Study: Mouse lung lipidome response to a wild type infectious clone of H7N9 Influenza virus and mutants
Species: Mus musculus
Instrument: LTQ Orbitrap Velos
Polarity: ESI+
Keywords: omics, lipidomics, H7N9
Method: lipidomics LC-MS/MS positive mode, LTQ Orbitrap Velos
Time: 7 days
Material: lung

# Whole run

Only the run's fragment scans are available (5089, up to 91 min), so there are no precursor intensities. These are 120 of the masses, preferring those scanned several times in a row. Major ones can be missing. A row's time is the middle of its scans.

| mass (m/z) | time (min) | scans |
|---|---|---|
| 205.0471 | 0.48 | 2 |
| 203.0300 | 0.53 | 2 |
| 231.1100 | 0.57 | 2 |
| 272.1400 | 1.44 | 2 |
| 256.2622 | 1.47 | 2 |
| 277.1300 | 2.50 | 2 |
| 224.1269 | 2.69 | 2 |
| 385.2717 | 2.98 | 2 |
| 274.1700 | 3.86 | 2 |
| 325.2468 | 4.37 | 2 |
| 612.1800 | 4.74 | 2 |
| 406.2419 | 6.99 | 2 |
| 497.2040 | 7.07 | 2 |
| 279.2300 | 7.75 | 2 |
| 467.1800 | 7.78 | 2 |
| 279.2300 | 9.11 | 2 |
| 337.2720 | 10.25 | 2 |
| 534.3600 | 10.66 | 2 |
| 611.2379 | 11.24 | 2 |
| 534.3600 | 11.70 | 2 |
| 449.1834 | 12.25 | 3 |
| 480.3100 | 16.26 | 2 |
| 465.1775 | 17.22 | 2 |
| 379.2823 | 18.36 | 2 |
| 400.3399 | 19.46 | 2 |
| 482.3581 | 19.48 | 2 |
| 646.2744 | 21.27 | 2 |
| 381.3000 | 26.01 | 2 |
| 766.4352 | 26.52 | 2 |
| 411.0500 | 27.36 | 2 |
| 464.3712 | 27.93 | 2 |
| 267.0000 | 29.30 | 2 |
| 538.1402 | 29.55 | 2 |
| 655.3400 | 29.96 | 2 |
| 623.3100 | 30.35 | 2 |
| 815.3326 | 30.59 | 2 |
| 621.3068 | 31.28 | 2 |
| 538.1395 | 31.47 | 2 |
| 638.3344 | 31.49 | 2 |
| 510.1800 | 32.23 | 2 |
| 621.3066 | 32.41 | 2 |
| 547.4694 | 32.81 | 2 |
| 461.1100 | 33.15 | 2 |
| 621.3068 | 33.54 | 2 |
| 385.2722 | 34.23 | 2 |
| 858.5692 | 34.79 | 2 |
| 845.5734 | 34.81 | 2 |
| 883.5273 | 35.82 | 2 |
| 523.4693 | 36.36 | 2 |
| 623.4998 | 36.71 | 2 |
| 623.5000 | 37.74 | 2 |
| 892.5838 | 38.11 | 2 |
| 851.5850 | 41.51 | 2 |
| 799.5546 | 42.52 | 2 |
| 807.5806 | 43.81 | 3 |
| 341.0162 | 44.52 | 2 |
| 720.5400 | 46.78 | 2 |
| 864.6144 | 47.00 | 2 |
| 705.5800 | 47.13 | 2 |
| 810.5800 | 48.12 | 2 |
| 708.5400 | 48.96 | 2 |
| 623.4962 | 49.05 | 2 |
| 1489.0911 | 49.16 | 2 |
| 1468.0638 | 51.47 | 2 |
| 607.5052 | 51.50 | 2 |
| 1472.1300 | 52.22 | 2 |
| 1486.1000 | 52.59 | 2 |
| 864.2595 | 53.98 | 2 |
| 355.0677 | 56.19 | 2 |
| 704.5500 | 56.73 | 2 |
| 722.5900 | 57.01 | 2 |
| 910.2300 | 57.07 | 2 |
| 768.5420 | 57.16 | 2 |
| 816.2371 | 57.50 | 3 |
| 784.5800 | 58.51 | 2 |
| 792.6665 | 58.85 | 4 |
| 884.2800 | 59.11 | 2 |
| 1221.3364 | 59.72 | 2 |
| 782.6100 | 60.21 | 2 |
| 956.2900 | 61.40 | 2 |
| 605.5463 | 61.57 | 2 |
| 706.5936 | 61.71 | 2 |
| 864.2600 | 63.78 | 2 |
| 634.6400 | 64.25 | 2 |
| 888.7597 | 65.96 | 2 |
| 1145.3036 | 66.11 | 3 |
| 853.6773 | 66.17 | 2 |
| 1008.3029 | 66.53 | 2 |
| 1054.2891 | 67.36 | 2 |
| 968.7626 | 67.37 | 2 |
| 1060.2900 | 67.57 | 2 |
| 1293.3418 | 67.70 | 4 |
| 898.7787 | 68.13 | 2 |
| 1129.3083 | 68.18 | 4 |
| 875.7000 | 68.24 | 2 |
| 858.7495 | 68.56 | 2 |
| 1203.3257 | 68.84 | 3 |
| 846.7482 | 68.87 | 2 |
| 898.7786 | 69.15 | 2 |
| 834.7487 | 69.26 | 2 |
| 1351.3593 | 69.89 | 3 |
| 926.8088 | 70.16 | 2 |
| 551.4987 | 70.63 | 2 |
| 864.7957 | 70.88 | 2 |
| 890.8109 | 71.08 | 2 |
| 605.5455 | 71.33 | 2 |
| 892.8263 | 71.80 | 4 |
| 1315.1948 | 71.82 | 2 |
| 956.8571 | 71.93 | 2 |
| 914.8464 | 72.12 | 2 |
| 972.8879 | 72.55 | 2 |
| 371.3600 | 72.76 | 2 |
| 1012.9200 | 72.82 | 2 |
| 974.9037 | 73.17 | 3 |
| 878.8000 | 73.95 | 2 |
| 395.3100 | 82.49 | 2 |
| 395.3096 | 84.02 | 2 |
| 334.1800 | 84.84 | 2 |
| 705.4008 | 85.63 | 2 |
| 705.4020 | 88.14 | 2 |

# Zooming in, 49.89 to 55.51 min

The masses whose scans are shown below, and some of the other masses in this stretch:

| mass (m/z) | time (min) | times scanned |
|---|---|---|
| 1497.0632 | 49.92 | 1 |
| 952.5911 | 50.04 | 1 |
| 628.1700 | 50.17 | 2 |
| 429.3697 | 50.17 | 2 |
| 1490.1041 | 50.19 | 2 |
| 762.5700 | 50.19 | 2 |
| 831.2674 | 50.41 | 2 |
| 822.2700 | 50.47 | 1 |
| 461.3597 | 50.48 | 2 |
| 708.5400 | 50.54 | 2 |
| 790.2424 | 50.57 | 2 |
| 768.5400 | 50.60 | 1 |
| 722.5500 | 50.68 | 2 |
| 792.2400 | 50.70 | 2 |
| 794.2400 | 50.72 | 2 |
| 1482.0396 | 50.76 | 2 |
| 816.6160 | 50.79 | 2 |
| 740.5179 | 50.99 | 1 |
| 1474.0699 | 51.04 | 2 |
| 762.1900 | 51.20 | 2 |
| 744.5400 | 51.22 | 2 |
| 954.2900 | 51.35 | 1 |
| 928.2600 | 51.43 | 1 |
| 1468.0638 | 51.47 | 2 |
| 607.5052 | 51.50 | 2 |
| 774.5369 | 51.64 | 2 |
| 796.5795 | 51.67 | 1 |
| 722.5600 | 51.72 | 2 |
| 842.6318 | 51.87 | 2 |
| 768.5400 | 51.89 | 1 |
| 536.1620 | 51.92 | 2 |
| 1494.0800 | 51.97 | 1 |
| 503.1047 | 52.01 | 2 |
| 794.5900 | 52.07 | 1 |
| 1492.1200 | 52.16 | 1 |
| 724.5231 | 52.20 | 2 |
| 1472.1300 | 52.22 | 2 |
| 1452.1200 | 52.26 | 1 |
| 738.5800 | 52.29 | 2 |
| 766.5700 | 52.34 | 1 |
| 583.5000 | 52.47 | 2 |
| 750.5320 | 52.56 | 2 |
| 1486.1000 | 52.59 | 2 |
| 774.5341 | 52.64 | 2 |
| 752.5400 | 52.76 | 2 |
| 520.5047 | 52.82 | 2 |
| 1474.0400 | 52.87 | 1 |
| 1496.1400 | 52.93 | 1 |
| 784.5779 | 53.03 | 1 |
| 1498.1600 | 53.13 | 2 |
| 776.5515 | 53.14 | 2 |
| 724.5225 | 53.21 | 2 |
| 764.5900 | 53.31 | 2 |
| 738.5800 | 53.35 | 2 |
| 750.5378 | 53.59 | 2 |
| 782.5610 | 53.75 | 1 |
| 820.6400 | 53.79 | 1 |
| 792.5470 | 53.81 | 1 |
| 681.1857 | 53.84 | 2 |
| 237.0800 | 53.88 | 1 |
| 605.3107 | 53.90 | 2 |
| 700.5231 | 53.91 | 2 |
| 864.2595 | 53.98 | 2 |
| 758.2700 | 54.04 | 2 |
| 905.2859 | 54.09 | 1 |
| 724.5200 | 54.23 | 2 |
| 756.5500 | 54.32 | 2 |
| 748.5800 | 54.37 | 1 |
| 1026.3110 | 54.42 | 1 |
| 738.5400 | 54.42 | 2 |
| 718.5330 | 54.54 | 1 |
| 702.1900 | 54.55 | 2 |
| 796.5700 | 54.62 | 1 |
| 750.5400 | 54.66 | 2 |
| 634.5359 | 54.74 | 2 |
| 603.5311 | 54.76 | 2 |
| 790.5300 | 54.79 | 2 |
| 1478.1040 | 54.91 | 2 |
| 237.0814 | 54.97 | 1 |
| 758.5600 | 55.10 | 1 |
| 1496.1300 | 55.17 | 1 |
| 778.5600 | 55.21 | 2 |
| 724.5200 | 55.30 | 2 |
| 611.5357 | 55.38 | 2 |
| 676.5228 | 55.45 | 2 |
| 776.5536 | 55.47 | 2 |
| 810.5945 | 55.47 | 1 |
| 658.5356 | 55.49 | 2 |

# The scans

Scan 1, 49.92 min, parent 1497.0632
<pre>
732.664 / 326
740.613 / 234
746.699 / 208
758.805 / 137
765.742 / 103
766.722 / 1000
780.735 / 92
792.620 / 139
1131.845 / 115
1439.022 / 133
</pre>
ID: Ion formula probably C82H152N3O16P2+. This ion alone may not settle the call. Much of the strong signal is not assigned to this ion.

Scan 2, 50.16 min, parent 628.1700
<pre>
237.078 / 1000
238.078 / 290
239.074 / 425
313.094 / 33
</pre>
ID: No confident match or formula.

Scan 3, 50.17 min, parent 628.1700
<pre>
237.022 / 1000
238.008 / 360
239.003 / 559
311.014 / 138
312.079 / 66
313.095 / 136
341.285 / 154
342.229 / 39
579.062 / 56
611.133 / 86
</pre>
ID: No confident match or formula.

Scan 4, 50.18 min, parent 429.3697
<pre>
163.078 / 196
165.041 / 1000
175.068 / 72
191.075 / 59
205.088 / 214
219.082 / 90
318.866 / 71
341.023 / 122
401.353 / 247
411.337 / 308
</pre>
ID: Composition C29H49O2+; not identified further. This scan alone may not settle the call. Much of the strong signal is not assigned to this ion.

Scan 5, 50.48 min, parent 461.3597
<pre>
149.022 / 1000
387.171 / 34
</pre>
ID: Ion formula probably C29H49O4+. Class: Benzene and substituted derivatives.
Structure candidates for C29H48O4 [M+H]+, most likely first:
  1-O-decyl 2-O-undecyl benzene-1,2-dicarboxylate, CCCCCCCCCCCOC(=O)c1ccccc1C(=O)OCCCCCCCCCC, p=0.16
  1-O-decyl 2-O-(9-methyldecyl) benzene-1,2-dicarboxylate, CCCCCCCCCCOC(=O)c1ccccc1C(=O)OCCCCCCCCC(C)C, p=0.06
  CCCCCCCCCCCCCCOC(=O)c1ccccc1C(=O)OC(C)CCC(C)C, p=0.05
  2-O-(8-methylnonyl) 1-O-undecyl benzene-1,2-dicarboxylate, CCCCCCCCCCCOC(=O)c1ccccc1C(=O)OCCCCCCCC(C)C, p=0.04
  1-O-butyl 2-O-heptadecyl benzene-1,2-dicarboxylate, CCCCCCCCCCCCCCCCCOC(=O)c1ccccc1C(=O)OCCCC, p=0.03
  none of these, p=0.66
Annotated peaks:
  149.022 = C8H5O3+

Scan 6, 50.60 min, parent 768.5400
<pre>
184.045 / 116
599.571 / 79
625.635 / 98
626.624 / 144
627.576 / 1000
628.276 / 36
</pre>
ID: Ion formula probably C43H77NO8P+. What was isolated is the M+2 isotope of that ion.

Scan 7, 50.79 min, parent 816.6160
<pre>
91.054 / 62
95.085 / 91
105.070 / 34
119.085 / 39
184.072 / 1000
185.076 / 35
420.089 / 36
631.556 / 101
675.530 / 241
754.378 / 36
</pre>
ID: Fragments with one fitting formula: 95.085 C7H11+, 91.054 C7H7+.

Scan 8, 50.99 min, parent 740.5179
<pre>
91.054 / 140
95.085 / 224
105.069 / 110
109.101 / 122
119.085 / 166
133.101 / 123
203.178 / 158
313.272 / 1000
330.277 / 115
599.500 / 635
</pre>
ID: phosphatidylethanolamine; PE 36:4; C41H74NO8P; [M+H]+.
Annotated peaks:
  599.500 = C39H67O4+
  330.277 = C22H36NO+
  313.272 = C19H37O3+
  203.178 = C15H23+
  133.101 = C10H13+
  119.085 = C9H11+
  109.101 = C8H13+
  105.069 = C8H9+
  95.085 = C7H11+
  91.054 = C7H7+

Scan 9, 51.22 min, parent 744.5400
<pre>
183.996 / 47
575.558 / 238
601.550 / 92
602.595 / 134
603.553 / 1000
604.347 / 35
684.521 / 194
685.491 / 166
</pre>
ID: Composition C41H77NO8P+; not identified further. What was isolated is the M+2 isotope of that ion.

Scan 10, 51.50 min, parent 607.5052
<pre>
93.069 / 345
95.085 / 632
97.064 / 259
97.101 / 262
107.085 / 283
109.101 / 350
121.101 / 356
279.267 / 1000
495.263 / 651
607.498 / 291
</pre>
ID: Ion formula probably C41H67O3+.
Annotated peaks:
  279.267 = C19H35O+
  121.101 = C9H13+
  109.101 = C8H13+
  107.085 = C8H11+
  97.101 = C7H13+
  97.064 = C6H9O+
  95.085 = C7H11+
  93.069 = C7H9+

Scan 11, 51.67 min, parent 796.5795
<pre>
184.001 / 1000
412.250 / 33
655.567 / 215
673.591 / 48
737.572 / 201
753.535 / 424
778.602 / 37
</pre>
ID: Ion formula probably C45H83NO8P+.

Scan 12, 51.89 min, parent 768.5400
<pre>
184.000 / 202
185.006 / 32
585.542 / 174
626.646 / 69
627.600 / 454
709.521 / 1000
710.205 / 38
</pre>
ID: Ion formula probably C43H77NO8P+. What was isolated is the M+2 isotope of that ion.

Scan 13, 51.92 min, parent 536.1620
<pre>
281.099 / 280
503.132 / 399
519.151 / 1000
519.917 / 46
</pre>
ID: Reads as siloxane background ion. This scan alone may not settle the call.

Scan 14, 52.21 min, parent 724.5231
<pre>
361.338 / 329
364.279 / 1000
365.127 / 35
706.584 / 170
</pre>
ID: Ion formula probably C41H75NO7P+. This scan alone may not settle the call.

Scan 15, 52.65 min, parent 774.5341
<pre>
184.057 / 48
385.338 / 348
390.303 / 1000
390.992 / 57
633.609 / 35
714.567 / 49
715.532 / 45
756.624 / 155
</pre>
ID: Composition C45H77NO7P+; not identified further. Class: Glycerophospholipids. This scan alone may not settle the call.

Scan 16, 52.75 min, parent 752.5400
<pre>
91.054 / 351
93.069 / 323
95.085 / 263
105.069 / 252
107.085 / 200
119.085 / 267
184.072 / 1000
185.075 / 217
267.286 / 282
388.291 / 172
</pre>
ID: Fragments with one fitting formula: 119.085 C9H11+, 107.085 C8H11+, 105.069 C8H9+, 95.085 C7H11+, 93.069 C7H9+, 91.054 C7H7+. Possible markers: 91.054 (benzyl or tropylium).

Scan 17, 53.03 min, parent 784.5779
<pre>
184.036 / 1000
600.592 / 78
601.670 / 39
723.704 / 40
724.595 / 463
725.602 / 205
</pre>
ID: Ion C44H83NO8P+, likely [M+H]+ of C44H82NO8P; structure open. This scan alone may not settle the call.
Annotated peaks:
  600.592 = C37H78NO4+
  184.036 = C4H11NO5P+

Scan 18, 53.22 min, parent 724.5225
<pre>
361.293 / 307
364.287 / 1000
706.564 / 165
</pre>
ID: Ion formula probably C41H75NO7P+. Class: Glycerophospholipids. This scan alone may not settle the call.

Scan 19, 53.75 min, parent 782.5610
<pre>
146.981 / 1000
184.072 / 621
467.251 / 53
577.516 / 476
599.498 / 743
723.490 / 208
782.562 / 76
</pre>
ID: [M+Na]+ of PC 34:1, C42H82NO8P.
Annotated peaks:
  782.562 = C42H82NNaO8P+ precursor
  723.490 = C39H73NaO8P+ loss of C3H9N
  467.251 = C23H41NaO6P+
  146.981 = C2H5NaO4P+

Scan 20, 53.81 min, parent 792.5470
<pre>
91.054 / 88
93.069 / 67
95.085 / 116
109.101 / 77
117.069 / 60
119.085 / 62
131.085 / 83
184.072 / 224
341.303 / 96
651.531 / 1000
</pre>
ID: Composition C45H79NO8P+; not identified further. Class: Glycerophospholipids.
Annotated peaks:
  651.531 = C43H71O4+
  341.303 = C21H41O3+
  184.072 = C5H15NO4P+
  131.085 = C10H11+
  119.085 = C9H11+
  117.069 = C9H9+
  109.101 = C8H13+
  95.085 = C7H11+
  93.069 = C7H9+
  91.054 = C7H7+

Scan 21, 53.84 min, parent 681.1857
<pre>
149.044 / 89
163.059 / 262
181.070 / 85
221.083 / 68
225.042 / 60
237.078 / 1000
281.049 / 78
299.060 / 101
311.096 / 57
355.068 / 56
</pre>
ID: Best formula C24H40O20S as [M+H]+; not identified further.
Annotated peaks:
  355.068 = C12H19O10S+
  311.096 = C11H19O10+
  299.060 = C9H15O11+
  281.049 = C9H13O10+
  237.078 = C9H17O5S+
  225.042 = C7H13O6S+
  221.083 = C9H17O4S+
  181.070 = C6H13O6+
  163.059 = C6H11O5+
  149.044 = C5H9O5+

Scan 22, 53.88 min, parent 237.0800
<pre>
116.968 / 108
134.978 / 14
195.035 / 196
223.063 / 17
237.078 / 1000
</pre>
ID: Reads as inorganic or metal-containing ion.

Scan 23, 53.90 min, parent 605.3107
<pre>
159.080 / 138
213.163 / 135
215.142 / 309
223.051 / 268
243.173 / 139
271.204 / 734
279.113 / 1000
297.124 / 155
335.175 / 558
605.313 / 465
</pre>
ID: Tentative: Bis (2,4-di-tert-butylphenyl) pentaerythritol diphosphite (C33H50O6P2, [M+H]+), O1CC2(COP1Oc1ccc(C(C)(C)C)cc1C(C)(C)C)COP(Oc1ccc(C(C)(C)C)cc1C(C)(C)C)OC2, or a close isomer.
Annotated peaks:
  605.313 = C33H51O6P2+ precursor
  335.175 = C19H28O3P+
  279.113 = C15H20O3P+
  271.204 = C19H27O+
  243.173 = C17H23O+
  223.051 = C11H12O3P+
  215.142 = C15H19O+
  213.163 = C16H21+
  159.080 = C11H11O+

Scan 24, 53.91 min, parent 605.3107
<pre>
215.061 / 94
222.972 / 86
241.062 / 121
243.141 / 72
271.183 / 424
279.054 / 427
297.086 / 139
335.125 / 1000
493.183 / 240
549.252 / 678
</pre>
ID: Composition C33H51O6P2+; not identified further. This scan alone may not settle the call.

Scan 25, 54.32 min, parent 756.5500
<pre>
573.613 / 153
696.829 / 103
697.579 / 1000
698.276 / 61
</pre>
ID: Ion formula probably C42H79NO8P+.

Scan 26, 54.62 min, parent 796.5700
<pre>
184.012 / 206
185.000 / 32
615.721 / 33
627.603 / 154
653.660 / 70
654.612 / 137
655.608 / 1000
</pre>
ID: Ion formula probably C45H81NO8P+. What was isolated is the M+2 isotope of that ion.

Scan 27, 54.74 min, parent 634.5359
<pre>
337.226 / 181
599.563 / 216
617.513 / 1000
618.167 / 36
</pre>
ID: Ion formula probably C39H72NO5+.
Annotated peaks:
  617.513 = C39H69O5+ loss of NH3

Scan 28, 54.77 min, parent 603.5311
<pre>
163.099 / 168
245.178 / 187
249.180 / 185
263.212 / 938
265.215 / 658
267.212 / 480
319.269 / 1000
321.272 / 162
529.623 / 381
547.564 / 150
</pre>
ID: Ion formula probably C39H71O4+.

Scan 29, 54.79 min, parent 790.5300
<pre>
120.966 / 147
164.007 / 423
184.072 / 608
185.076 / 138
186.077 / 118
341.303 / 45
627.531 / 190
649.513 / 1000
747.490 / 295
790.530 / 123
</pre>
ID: Ion formula probably C43H78NNaO8P+. Class: Glycerophospholipids. This scan alone may not settle the call.
Annotated peaks:
  790.530 = C43H78NNaO8P+ precursor
  747.490 = C41H73NaO8P+ loss of C2H5N
  649.513 = C41H70NaO4+
  341.303 = C21H41O3+
  164.007 = C2H8NNaO4P+

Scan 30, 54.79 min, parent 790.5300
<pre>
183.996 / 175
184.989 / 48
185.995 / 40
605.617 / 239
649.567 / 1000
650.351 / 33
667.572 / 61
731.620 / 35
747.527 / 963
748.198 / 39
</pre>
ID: Ion C43H78NNaO8P+, likely [M+Na]+ of C43H78NO8P; structure open. Class: Glycerophospholipids. This scan alone may not settle the call.
Annotated peaks:
  747.527 = C42H77NaO7P+ loss of HNCO
  649.567 = C41H78O3P+

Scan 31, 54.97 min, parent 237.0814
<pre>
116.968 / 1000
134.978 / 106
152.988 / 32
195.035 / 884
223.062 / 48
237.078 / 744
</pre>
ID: Reads as inorganic or metal-containing ion.

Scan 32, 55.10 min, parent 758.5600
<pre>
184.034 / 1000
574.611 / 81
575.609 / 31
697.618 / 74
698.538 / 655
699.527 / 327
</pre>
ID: A weak lead: PC O-32:0;O, C40H82NO8P, [M+Na]+. This ion alone may not settle the call.

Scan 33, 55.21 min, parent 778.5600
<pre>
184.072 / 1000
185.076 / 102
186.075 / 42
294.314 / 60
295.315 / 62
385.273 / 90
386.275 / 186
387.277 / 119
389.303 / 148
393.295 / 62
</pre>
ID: Ion formula probably C45H79NO7P+. What was isolated is the M+2 isotope of that ion.

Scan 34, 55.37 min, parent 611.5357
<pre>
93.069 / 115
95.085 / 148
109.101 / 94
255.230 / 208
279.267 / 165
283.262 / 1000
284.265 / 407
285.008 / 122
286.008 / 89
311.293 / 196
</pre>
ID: Fragments with one fitting formula: 109.101 C8H13+, 95.085 C7H11+, 93.069 C7H9+.

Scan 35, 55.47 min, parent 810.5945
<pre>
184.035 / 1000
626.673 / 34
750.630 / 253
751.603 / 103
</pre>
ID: Ion formula probably C46H85NO8P+. Class: Glycerophospholipids.
Annotated peaks:
  184.035 = C8H8O5+•

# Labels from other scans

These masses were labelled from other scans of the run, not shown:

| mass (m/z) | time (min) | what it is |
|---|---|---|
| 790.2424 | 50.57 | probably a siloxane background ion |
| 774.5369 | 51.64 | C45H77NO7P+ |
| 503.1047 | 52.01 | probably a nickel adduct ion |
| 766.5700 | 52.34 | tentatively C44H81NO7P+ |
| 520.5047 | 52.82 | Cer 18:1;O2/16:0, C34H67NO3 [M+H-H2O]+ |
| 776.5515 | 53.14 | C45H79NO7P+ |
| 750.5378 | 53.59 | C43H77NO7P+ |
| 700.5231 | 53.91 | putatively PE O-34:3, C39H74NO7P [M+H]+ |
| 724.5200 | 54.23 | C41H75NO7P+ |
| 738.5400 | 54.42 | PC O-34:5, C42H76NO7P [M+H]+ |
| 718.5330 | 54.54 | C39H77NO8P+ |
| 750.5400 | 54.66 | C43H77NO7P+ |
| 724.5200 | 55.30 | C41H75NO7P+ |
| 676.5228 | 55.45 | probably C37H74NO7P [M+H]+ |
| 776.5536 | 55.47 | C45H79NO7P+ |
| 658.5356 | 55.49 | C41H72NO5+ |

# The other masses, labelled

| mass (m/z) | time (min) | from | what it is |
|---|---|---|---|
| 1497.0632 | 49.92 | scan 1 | tentatively C82H152N3O16P2+ (the spectrum may be mixed) |
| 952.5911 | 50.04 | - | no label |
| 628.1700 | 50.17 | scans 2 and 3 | no label |
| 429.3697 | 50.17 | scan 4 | probably C29H49O2+ (the spectrum may be mixed) |
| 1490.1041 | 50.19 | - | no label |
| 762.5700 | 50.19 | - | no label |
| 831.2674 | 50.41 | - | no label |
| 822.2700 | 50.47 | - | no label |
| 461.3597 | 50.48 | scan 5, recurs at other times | tentatively C29H49O4+ (perhaps background, or a peak's tail) |
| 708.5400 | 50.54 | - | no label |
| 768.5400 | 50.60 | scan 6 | perhaps an isotope peak of C43H77NO8P+ |
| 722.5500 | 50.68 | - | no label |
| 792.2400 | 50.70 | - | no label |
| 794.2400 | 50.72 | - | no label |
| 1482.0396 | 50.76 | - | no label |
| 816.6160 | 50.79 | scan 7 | no label |
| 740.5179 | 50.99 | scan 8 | PE 36:4, C41H74NO8P [M+H]+ |
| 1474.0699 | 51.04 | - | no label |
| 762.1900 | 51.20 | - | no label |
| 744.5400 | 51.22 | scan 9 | perhaps an isotope peak of C41H77NO8P+ |
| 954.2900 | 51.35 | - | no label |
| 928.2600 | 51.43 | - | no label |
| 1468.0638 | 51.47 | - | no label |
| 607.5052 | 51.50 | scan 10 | tentatively C41H67O3+ |
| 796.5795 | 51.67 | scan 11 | tentatively C45H83NO8P+ |
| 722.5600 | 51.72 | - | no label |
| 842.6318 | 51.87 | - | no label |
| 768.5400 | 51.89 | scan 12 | perhaps an isotope peak of C43H77NO8P+ |
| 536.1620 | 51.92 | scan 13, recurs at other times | probably a siloxane background ion (perhaps background, or a peak's tail) |
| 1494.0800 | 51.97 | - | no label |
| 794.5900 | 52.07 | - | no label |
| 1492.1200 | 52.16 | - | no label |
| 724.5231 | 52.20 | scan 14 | tentatively C41H75NO7P+ |
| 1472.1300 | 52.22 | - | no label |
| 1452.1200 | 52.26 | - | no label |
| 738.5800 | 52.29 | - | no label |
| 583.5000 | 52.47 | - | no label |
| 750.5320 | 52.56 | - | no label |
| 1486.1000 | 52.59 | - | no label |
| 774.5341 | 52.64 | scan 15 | probably C45H77NO7P+ |
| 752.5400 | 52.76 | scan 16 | no label |
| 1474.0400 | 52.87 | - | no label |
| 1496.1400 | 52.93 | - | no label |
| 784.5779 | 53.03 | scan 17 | probably C44H82NO8P [M+H]+ |
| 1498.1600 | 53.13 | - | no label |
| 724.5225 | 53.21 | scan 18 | tentatively C41H75NO7P+ |
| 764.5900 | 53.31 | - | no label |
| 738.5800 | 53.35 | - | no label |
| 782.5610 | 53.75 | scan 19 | PC 34:1, C42H82NO8P [M+Na]+ |
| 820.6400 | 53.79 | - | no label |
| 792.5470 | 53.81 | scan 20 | C45H79NO8P+ |
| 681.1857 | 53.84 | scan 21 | probably C24H40O20S [M+H]+ |
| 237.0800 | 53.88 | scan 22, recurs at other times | probably an inorganic or metal-containing ion (perhaps background, or a peak's tail) |
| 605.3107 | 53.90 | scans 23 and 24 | tentatively Bis (2,4-di-tert-butylphenyl) pentaerythritol diphosphite or an isomer, C33H50O6P2 [M+H]+, usually a lab contaminant |
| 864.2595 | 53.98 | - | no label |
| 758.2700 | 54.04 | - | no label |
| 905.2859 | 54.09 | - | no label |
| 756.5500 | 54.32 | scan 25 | tentatively C42H79NO8P+ |
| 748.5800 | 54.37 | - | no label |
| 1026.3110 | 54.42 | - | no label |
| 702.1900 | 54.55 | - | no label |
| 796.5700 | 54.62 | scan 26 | perhaps an isotope peak of C45H81NO8P+ |
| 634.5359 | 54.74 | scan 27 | tentatively C39H72NO5+ |
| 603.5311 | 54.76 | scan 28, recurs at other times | tentatively C39H71O4+ (perhaps background, or a peak's tail) |
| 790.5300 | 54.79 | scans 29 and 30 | probably C43H78NO8P [M+Na]+ |
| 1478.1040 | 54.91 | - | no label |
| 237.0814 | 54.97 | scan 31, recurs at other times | probably an inorganic or metal-containing ion (perhaps background, or a peak's tail) |
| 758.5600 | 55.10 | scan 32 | tentatively PC O-32:0;O, C40H82NO8P [M+Na]+ |
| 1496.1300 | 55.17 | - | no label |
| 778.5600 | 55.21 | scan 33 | perhaps an isotope peak of C45H79NO7P+ |
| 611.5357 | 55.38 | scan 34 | no label |
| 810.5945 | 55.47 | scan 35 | tentatively C46H85NO8P+ |